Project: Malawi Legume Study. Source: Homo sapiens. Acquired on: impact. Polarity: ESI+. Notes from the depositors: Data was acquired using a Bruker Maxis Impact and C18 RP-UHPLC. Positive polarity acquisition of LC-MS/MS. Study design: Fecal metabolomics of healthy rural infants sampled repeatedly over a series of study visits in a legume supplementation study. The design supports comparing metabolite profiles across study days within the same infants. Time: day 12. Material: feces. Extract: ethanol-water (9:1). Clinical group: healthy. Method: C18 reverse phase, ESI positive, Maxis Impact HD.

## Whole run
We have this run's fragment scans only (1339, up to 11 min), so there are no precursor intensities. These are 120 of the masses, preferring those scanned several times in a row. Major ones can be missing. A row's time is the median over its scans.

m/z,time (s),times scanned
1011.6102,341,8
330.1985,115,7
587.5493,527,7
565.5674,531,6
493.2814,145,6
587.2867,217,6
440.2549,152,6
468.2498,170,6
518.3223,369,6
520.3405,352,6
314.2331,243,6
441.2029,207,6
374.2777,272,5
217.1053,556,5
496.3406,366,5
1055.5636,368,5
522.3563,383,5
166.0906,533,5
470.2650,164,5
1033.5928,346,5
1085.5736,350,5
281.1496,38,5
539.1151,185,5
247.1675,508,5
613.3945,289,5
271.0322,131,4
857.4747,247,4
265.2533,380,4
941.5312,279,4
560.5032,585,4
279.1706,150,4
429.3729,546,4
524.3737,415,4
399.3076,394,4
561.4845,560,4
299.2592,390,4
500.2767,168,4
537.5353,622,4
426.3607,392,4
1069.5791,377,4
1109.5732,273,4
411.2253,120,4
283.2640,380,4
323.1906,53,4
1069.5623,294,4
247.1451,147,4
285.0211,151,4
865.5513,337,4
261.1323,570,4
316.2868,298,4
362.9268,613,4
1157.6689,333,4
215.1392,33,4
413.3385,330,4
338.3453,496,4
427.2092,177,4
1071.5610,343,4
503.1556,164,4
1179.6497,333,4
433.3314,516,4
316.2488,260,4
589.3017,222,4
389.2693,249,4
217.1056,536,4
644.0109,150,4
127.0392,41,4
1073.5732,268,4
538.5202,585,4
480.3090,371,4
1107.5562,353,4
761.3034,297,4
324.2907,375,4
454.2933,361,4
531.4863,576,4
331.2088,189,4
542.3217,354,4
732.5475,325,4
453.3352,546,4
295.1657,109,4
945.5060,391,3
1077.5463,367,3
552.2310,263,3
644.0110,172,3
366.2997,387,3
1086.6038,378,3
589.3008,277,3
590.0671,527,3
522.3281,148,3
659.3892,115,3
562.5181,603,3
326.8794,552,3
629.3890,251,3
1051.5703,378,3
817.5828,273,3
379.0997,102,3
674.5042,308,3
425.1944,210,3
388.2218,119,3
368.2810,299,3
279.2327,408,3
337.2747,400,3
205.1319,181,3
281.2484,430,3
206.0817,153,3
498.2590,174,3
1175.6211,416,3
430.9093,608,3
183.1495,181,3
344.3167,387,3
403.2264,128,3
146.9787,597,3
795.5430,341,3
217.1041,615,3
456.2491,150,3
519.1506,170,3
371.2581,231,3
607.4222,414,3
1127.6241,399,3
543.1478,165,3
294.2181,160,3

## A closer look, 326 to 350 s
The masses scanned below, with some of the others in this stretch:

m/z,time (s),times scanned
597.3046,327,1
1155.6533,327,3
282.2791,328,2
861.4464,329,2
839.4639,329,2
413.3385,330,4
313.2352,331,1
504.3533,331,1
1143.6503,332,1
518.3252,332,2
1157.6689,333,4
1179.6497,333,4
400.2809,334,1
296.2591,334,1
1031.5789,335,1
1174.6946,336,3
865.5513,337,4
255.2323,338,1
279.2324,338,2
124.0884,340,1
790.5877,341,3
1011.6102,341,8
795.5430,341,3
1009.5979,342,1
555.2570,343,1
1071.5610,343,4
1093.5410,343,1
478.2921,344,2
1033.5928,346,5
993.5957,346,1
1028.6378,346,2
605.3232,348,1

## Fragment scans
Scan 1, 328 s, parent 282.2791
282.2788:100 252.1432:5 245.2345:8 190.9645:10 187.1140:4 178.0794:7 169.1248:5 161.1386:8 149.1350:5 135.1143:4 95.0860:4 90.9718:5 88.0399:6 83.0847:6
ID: Tentative composition C18H36NO+.

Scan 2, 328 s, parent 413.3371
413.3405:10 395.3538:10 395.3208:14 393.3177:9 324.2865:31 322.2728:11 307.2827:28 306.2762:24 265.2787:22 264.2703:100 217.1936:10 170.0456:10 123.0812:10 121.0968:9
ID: Tentative composition C23H45N2O4+. This scan alone may not settle the call.
Peaks: 413.3405 = precursor; 322.2728 = C20H36NO2+ (C3H9NO2 lost); 264.2703 = C18H34N+; 217.1936 = C16H25+; 170.0456 = C7H8NO4+; 123.0812 = C8H11O+; 121.0968 = C4H13N2O2+

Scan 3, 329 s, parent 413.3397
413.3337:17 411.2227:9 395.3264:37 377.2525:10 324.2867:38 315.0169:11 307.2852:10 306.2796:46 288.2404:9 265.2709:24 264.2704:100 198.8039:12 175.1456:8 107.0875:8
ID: Tentative composition C23H45N2O4+. This scan alone may not settle the call.
Peaks: 413.3337 = precursor; 395.3264 = C23H43N2O3+ (H2O lost); 306.2796 = C20H36NO+; 264.2704 = C18H34N+

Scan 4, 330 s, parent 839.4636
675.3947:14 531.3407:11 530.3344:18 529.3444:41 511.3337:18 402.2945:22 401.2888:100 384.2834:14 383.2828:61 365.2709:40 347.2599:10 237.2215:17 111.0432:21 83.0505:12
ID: Tentative composition C40H71O18+.
Chance of each structure for C40H70O18 [M+H]+: CCCCCC1CCCCCCCCCC(=O)OC2C(O)C(O)C(C)OC2C2(O)C(C)OC(OC3C(O1)OC(C)C(O)C3O)C(OC1OC(C)C(O)C(O)C1O)C2O (7%); CCCCCC1CCCCCCCCCC(=O)OC2C(OC(C)C(O)C2O)OC2C(O)C(C)OC(OC3C(O1)OC(C)C(O)C3O)C2OC1OC(C)C(O)C(O)C1O (3%); something else (90%)
Peaks: 675.3947 = C34H59O13+; 531.3407 = C24H51O12+; 401.2888 = C22H41O6+; 365.2709 = C22H37O4+; 347.2599 = C22H35O3+; 237.2215 = C16H29O+; 111.0432 = C6H7O2+

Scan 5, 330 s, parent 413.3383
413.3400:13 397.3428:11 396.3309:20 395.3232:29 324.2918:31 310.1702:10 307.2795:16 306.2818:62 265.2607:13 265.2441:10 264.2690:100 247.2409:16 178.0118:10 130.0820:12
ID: Tentative composition C23H45N2O4+. This scan alone may not settle the call.

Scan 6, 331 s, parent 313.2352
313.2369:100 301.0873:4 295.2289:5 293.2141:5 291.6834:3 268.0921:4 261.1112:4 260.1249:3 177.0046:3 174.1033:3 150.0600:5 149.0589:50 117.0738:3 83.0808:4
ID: Tentative composition C18H33O4+. This scan alone may not settle the call.
Peaks: 313.2369 = precursor; 295.2289 = C18H31O3+ (H2O lost); 149.0589 = C9H9O2+

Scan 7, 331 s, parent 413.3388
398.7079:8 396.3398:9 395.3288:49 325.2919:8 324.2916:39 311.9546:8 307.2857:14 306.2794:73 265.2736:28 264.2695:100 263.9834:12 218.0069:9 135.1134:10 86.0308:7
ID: Likely formula C23H44N2O4 ([M+H]+, ion C23H45N2O4+).
Peaks: 395.3288 = C23H43N2O3+ (H2O lost); 324.2916 = C20H38NO2+ (C3H7NO2 lost); 306.2794 = C20H36NO+; 264.2695 = C18H34N+; 135.1134 = C5H15N2O2+

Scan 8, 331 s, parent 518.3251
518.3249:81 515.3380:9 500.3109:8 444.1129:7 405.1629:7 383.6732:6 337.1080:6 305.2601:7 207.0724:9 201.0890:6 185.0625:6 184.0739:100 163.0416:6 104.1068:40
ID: Level 3: LPC 18:3 | C26H48NO7P | [M+H]+.
Peaks: 518.3249 = precursor; 500.3109 = C26H47NO6P+ (H2O lost); 201.0890 = C6H18O5P+; 184.0739 = C5H15NO4P+; 104.1068 = C5H14NO+

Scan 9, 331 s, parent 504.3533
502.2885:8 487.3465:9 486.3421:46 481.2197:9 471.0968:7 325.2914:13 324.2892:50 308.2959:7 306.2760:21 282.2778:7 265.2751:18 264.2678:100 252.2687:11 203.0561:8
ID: Likely the lipid HexCer 20:1;O2 (C26H49NO8, [M+H]+).
Peaks: 486.3421 = C26H48NO7+ (H2O lost); 324.2892 = C20H38NO2+; 308.2959 = C20H38NO+; 282.2778 = C18H36NO+; 264.2678 = C18H34N+; 252.2687 = C17H34N+; 203.0561 = C8H11O6+

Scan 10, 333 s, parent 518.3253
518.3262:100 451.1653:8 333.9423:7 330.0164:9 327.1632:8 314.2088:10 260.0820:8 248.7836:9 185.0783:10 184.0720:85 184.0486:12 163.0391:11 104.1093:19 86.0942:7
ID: A weak lead: LPC 18:3, C26H48NO7P, [M+H]+.
Peaks: 518.3262 = precursor; 314.2088 = C13H33NO5P+; 184.0720 = C5H15NO4P+; 163.0391 = C9H7O3+

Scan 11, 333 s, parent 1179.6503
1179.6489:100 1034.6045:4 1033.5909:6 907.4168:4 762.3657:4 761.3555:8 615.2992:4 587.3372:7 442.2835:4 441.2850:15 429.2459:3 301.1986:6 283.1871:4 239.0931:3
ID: Neutral losses: C6H10O4 to 1033.5909.

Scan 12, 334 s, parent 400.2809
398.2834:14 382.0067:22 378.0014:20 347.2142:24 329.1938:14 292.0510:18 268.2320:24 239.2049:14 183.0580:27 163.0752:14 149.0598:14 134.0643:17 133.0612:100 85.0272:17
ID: Likely formula C20H37N3O5 ([M+H]+, ion C20H38N3O5+).

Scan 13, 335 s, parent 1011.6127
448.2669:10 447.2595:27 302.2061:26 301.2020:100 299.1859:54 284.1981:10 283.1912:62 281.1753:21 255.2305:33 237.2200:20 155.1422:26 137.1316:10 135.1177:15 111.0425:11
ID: Likely formula C50H90O20 ([M+H]+, ion C50H91O20+). This scan alone may not settle the call.
Peaks: 447.2595 = C22H39O9+; 301.2020 = C16H29O5+; 299.1859 = C16H27O5+; 283.1912 = C16H27O4+; 281.1753 = C16H25O4+; 255.2305 = C16H31O2+; 237.2200 = C16H29O+; 155.1422 = C10H19O+; 137.1316 = C10H17+; 135.1177 = C10H15+

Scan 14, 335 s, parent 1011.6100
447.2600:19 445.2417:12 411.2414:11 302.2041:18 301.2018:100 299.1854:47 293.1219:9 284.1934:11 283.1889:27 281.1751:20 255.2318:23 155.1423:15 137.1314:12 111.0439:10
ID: Likely formula C50H90O20 ([M+H]+, ion C50H91O20+). Class: Organooxygen compounds.
Peaks: 447.2600 = C22H39O9+; 445.2417 = C22H37O9+; 301.2018 = C16H29O5+; 299.1854 = C16H27O5+; 293.1219 = C12H21O8+; 283.1889 = C16H27O4+; 281.1751 = C16H25O4+; 255.2318 = C16H31O2+; 155.1423 = C10H19O+; 137.1314 = C10H17+; 111.0439 = C6H7O2+

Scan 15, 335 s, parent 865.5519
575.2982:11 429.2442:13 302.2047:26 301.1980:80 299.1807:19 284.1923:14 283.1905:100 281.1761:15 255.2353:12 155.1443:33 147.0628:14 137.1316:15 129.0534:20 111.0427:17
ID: Small ions: 155.1443 C10H19O+.

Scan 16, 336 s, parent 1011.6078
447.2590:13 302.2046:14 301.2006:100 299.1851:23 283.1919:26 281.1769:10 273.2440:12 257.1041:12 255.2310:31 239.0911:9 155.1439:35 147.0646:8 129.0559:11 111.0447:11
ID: The ion is C50H91O20+.
Peaks: 447.2590 = C22H39O9+; 301.2006 = C16H29O5+; 299.1851 = C16H27O5+; 283.1919 = C16H27O4+; 281.1769 = C16H25O4+; 273.2440 = C16H33O3+; 255.2310 = C16H31O2+; 239.0911 = C12H15O5+; 155.1439 = C10H19O+; 147.0646 = C6H11O4+; 111.0447 = C6H7O2+

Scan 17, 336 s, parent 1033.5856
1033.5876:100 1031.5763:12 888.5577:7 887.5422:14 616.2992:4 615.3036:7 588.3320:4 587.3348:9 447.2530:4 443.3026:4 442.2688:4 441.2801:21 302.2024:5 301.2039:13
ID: Likely formula C50H90O20 ([M+Na]+, ion C50H90NaO20+). Class: Organooxygen compounds. This ion alone may not settle the call.
Peaks: 1033.5876 = precursor; 615.3036 = C30H47O13+; 443.3026 = C24H43O7+

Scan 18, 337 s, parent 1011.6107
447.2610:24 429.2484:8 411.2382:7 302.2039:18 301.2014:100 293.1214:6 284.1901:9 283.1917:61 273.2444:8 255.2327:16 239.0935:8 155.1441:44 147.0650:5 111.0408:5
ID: The ion is C50H91O20+.
Peaks: 447.2610 = C22H39O9+; 429.2484 = C22H37O8+; 411.2382 = C22H35O7+; 301.2014 = C16H29O5+; 293.1214 = C12H21O8+; 283.1917 = C16H27O4+; 273.2444 = C16H33O3+; 255.2327 = C16H31O2+; 155.1441 = C10H19O+; 147.0650 = C6H11O4+

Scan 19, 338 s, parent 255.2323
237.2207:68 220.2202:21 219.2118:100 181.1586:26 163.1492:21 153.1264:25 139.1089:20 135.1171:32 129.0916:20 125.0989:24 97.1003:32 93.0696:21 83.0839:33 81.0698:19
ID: The ion is C16H31O2+.
Peaks: 237.2207 = C16H29O+ (H2O lost); 219.2118 = C16H27+ (2 H2O lost); 181.1586 = C12H21O+ (C4H10O lost); 153.1264 = C10H17O+; 135.1171 = C10H15+; 129.0916 = C7H13O2+; 97.1003 = C7H13+; 93.0696 = C7H9+; 81.0698 = C6H9+

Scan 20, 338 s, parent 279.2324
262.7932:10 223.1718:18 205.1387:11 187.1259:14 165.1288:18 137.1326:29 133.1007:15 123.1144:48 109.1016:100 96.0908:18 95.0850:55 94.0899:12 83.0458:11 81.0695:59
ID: Small ions: 137.1326 C10H17+, 133.1007 C10H13+, 109.1016 C8H13+, 81.0695 C6H9+. Ranked ion formulas (unconfirmed): C18H31O2+, score 0.32.

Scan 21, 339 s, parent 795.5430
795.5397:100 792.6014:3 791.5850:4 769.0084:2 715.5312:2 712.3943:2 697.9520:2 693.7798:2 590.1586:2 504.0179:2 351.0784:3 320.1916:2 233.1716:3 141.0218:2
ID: Tentative composition C39H80NaO14+. This ion alone may not settle the call.

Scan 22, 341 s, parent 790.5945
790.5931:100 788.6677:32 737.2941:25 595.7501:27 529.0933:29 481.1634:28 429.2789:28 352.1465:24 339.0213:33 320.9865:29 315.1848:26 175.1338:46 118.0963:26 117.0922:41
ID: Tentative composition C39H84NO14+. This ion alone may not settle the call.

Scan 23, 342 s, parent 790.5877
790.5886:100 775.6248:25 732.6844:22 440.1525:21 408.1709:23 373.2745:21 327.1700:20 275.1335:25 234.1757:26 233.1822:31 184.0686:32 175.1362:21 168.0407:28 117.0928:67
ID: Tentative composition C39H84NO14+. This ion alone may not settle the call. Much of the strong signal is not assigned to this ion.

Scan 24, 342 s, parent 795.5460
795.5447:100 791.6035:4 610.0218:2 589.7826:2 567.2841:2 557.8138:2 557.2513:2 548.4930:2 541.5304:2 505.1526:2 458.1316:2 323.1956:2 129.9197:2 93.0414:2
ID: Tentative composition C39H80NaO14+. This ion alone may not settle the call.

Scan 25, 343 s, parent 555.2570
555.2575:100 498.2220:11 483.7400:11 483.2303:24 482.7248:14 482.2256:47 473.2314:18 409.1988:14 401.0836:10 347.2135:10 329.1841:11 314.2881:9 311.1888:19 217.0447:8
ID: Tentative composition C29H40NaO9+.

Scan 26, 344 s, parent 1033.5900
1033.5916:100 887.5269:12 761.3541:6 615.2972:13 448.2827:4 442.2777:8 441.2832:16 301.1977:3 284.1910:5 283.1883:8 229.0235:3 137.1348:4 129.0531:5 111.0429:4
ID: Likely formula C50H90O20 ([M+Na]+, ion C50H90NaO20+). This ion alone may not settle the call.
Peaks: 1033.5916 = precursor; 761.3541 = C34H58NaO17+; 301.1977 = C14H30NaO5+; 129.0531 = C4H10NaO3+

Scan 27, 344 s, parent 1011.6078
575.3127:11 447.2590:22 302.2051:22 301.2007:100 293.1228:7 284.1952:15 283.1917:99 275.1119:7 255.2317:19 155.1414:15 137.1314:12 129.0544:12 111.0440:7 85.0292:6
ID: Likely formula C50H90O20 ([M+H]+, ion C50H91O20+). Class: Organooxygen compounds.
Peaks: 447.2590 = C22H39O9+; 301.2007 = C16H29O5+; 293.1228 = C12H21O8+; 283.1917 = C16H27O4+; 275.1119 = C12H19O7+; 255.2317 = C16H31O2+; 137.1314 = C10H17+; 129.0544 = C6H9O3+; 111.0440 = C6H7O2+; 85.0292 = C4H5O2+

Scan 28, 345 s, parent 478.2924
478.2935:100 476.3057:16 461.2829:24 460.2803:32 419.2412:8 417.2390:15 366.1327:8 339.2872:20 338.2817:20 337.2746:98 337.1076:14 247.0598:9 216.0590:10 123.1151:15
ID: Lipid: LPE 18:2 (C23H44NO7P, [M+H]+). The chain is known only by its carbons and double bonds.
Peaks: 478.2935 = precursor; 460.2803 = C23H43NO6P+ (H2O lost); 417.2390 = C21H38O6P+ (C2H7NO lost); 339.2872 = C21H39O3+; 338.2817 = C17H41NO3P+; 337.2746 = C21H37O3+

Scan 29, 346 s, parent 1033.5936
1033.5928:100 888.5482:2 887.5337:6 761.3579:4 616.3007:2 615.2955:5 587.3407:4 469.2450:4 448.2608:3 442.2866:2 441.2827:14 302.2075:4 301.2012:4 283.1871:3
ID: Likely formula C50H90O20 ([M+Na]+, ion C50H90NaO20+). This ion alone may not settle the call.
Peaks: 1033.5928 = precursor; 887.5337 = C44H80NaO16+; 761.3579 = C34H58NaO17+; 615.2955 = C28H48NaO13+; 469.2450 = C24H37O9+; 301.2012 = C16H29O5+; 283.1871 = C14H28NaO4+

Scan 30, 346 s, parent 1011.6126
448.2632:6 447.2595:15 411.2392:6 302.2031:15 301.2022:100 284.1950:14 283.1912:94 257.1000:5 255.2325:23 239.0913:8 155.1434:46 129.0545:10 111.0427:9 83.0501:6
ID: Likely formula C50H90O20 ([M+H]+, ion C50H91O20+). Class: Organooxygen compounds.
Peaks: 447.2595 = C22H39O9+; 411.2392 = C22H35O7+; 301.2022 = C16H29O5+; 283.1912 = C16H27O4+; 257.1000 = C12H17O6+; 255.2325 = C16H31O2+; 239.0913 = C12H15O5+; 155.1434 = C10H19O+; 129.0545 = C6H9O3+; 83.0501 = C5H7O+

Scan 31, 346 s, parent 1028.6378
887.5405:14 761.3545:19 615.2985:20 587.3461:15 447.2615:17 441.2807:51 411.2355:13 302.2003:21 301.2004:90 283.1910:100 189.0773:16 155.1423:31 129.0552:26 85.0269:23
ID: Appears at about the same time as scan 17, and the two masses fit one molecule, C50H90O20, as [M+Na]+ there and [M+NH4]+ here. The ion is then C50H94NO20+.
Peaks: 587.3461 = C30H51O11+; 441.2807 = C31H37O2+; 411.2355 = C22H35O7+; 301.2004 = C16H29O5+; 283.1910 = C16H27O4+; 189.0773 = C11H11NO2+•; 155.1423 = C10H19O+; 129.0552 = C6H9O3+

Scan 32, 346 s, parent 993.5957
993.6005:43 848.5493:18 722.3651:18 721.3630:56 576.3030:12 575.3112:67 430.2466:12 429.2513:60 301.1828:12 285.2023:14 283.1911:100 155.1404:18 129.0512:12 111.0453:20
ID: Tentative composition C50H89O19+. This ion alone may not settle the call.
Peaks: 993.6005 = precursor; 848.5493 = C44H80O15+•; 721.3630 = C34H57O16+; 429.2513 = C22H37O8+; 283.1911 = C16H27O4+

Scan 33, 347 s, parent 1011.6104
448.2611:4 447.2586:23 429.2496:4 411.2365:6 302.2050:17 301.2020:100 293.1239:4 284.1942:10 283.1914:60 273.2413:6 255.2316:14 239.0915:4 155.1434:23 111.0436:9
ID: Likely formula C50H90O20 ([M+H]+, ion C50H91O20+).
Peaks: 447.2586 = C22H39O9+; 411.2365 = C22H35O7+; 301.2020 = C16H29O5+; 283.1914 = C16H27O4+; 273.2413 = C16H33O3+; 255.2316 = C16H31O2+; 155.1434 = C10H19O+; 111.0436 = C6H7O2+

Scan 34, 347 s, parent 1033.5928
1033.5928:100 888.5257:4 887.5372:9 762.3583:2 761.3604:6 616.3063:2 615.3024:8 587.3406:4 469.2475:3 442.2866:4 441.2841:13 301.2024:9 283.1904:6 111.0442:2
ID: Likely formula C50H90O20 ([M+Na]+, ion C50H90NaO20+). This ion alone may not settle the call.
Peaks: 1033.5928 = precursor; 762.3583 = C34H59NaO17+•; 761.3604 = C34H58NaO17+; 301.2024 = C16H29O5+; 283.1904 = C16H27O4+; 111.0442 = C6H7O2+

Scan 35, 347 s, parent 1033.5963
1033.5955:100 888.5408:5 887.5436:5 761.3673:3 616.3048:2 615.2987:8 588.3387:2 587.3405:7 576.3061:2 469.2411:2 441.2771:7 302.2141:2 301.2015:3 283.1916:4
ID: Likely formula C50H90O20 ([M+Na]+, ion C50H90NaO20+). This ion alone may not settle the call.
Peaks: 1033.5955 = precursor; 301.2015 = C16H29O5+; 283.1916 = C16H27O4+

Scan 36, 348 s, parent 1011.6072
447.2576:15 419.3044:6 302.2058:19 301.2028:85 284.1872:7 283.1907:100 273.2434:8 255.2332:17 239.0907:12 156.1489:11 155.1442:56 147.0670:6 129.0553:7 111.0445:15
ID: Likely formula C50H90O20 ([M+H]+, ion C50H91O20+).
Peaks: 447.2576 = C22H39O9+; 301.2028 = C16H29O5+; 283.1907 = C16H27O4+; 273.2434 = C16H33O3+; 255.2332 = C16H31O2+; 239.0907 = C12H15O5+; 155.1442 = C10H19O+; 129.0553 = C6H9O3+; 111.0445 = C6H7O2+

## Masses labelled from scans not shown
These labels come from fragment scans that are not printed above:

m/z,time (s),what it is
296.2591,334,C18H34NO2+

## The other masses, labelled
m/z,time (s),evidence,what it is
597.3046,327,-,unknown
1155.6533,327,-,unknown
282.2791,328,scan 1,tentatively C18H36NO+
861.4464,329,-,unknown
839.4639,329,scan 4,tentatively C40H71O18+
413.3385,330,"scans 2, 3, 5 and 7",probably C23H44N2O4 [M+H]+
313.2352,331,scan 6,tentatively C18H33O4+
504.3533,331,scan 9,"likely HexCer 20:1;O2, C26H49NO8 [M+H]+"
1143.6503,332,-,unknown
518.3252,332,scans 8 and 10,"LPC 18:3, C26H48NO7P [M+H]+"
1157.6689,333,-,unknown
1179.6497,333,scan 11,unknown
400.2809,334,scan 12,probably C20H37N3O5 [M+H]+
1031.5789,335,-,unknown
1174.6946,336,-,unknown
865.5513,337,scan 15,unknown
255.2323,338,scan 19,C16H31O2+
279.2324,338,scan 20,unknown
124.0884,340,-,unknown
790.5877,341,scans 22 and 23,tentatively C39H84NO14+
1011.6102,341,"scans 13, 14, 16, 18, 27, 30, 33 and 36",probably C50H90O20 [M+H]+
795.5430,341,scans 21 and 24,tentatively C39H80NaO14+
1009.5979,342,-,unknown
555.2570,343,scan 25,tentatively C29H40NaO9+
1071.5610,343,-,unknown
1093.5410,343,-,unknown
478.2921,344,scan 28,"LPE 18:2, C23H44NO7P [M+H]+"
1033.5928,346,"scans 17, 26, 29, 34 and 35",probably C50H90O20 [M+Na]+
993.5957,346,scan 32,tentatively C50H89O19+
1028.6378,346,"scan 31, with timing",probably [M+NH4]+ of the molecule that gives 1033.5928 (C50H90O20)
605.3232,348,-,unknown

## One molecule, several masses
- At 346 s, 2 masses probably come from one molecule, C50H90O20: 1033.5928 [M+Na]+ and 1028.6378 [M+NH4]+.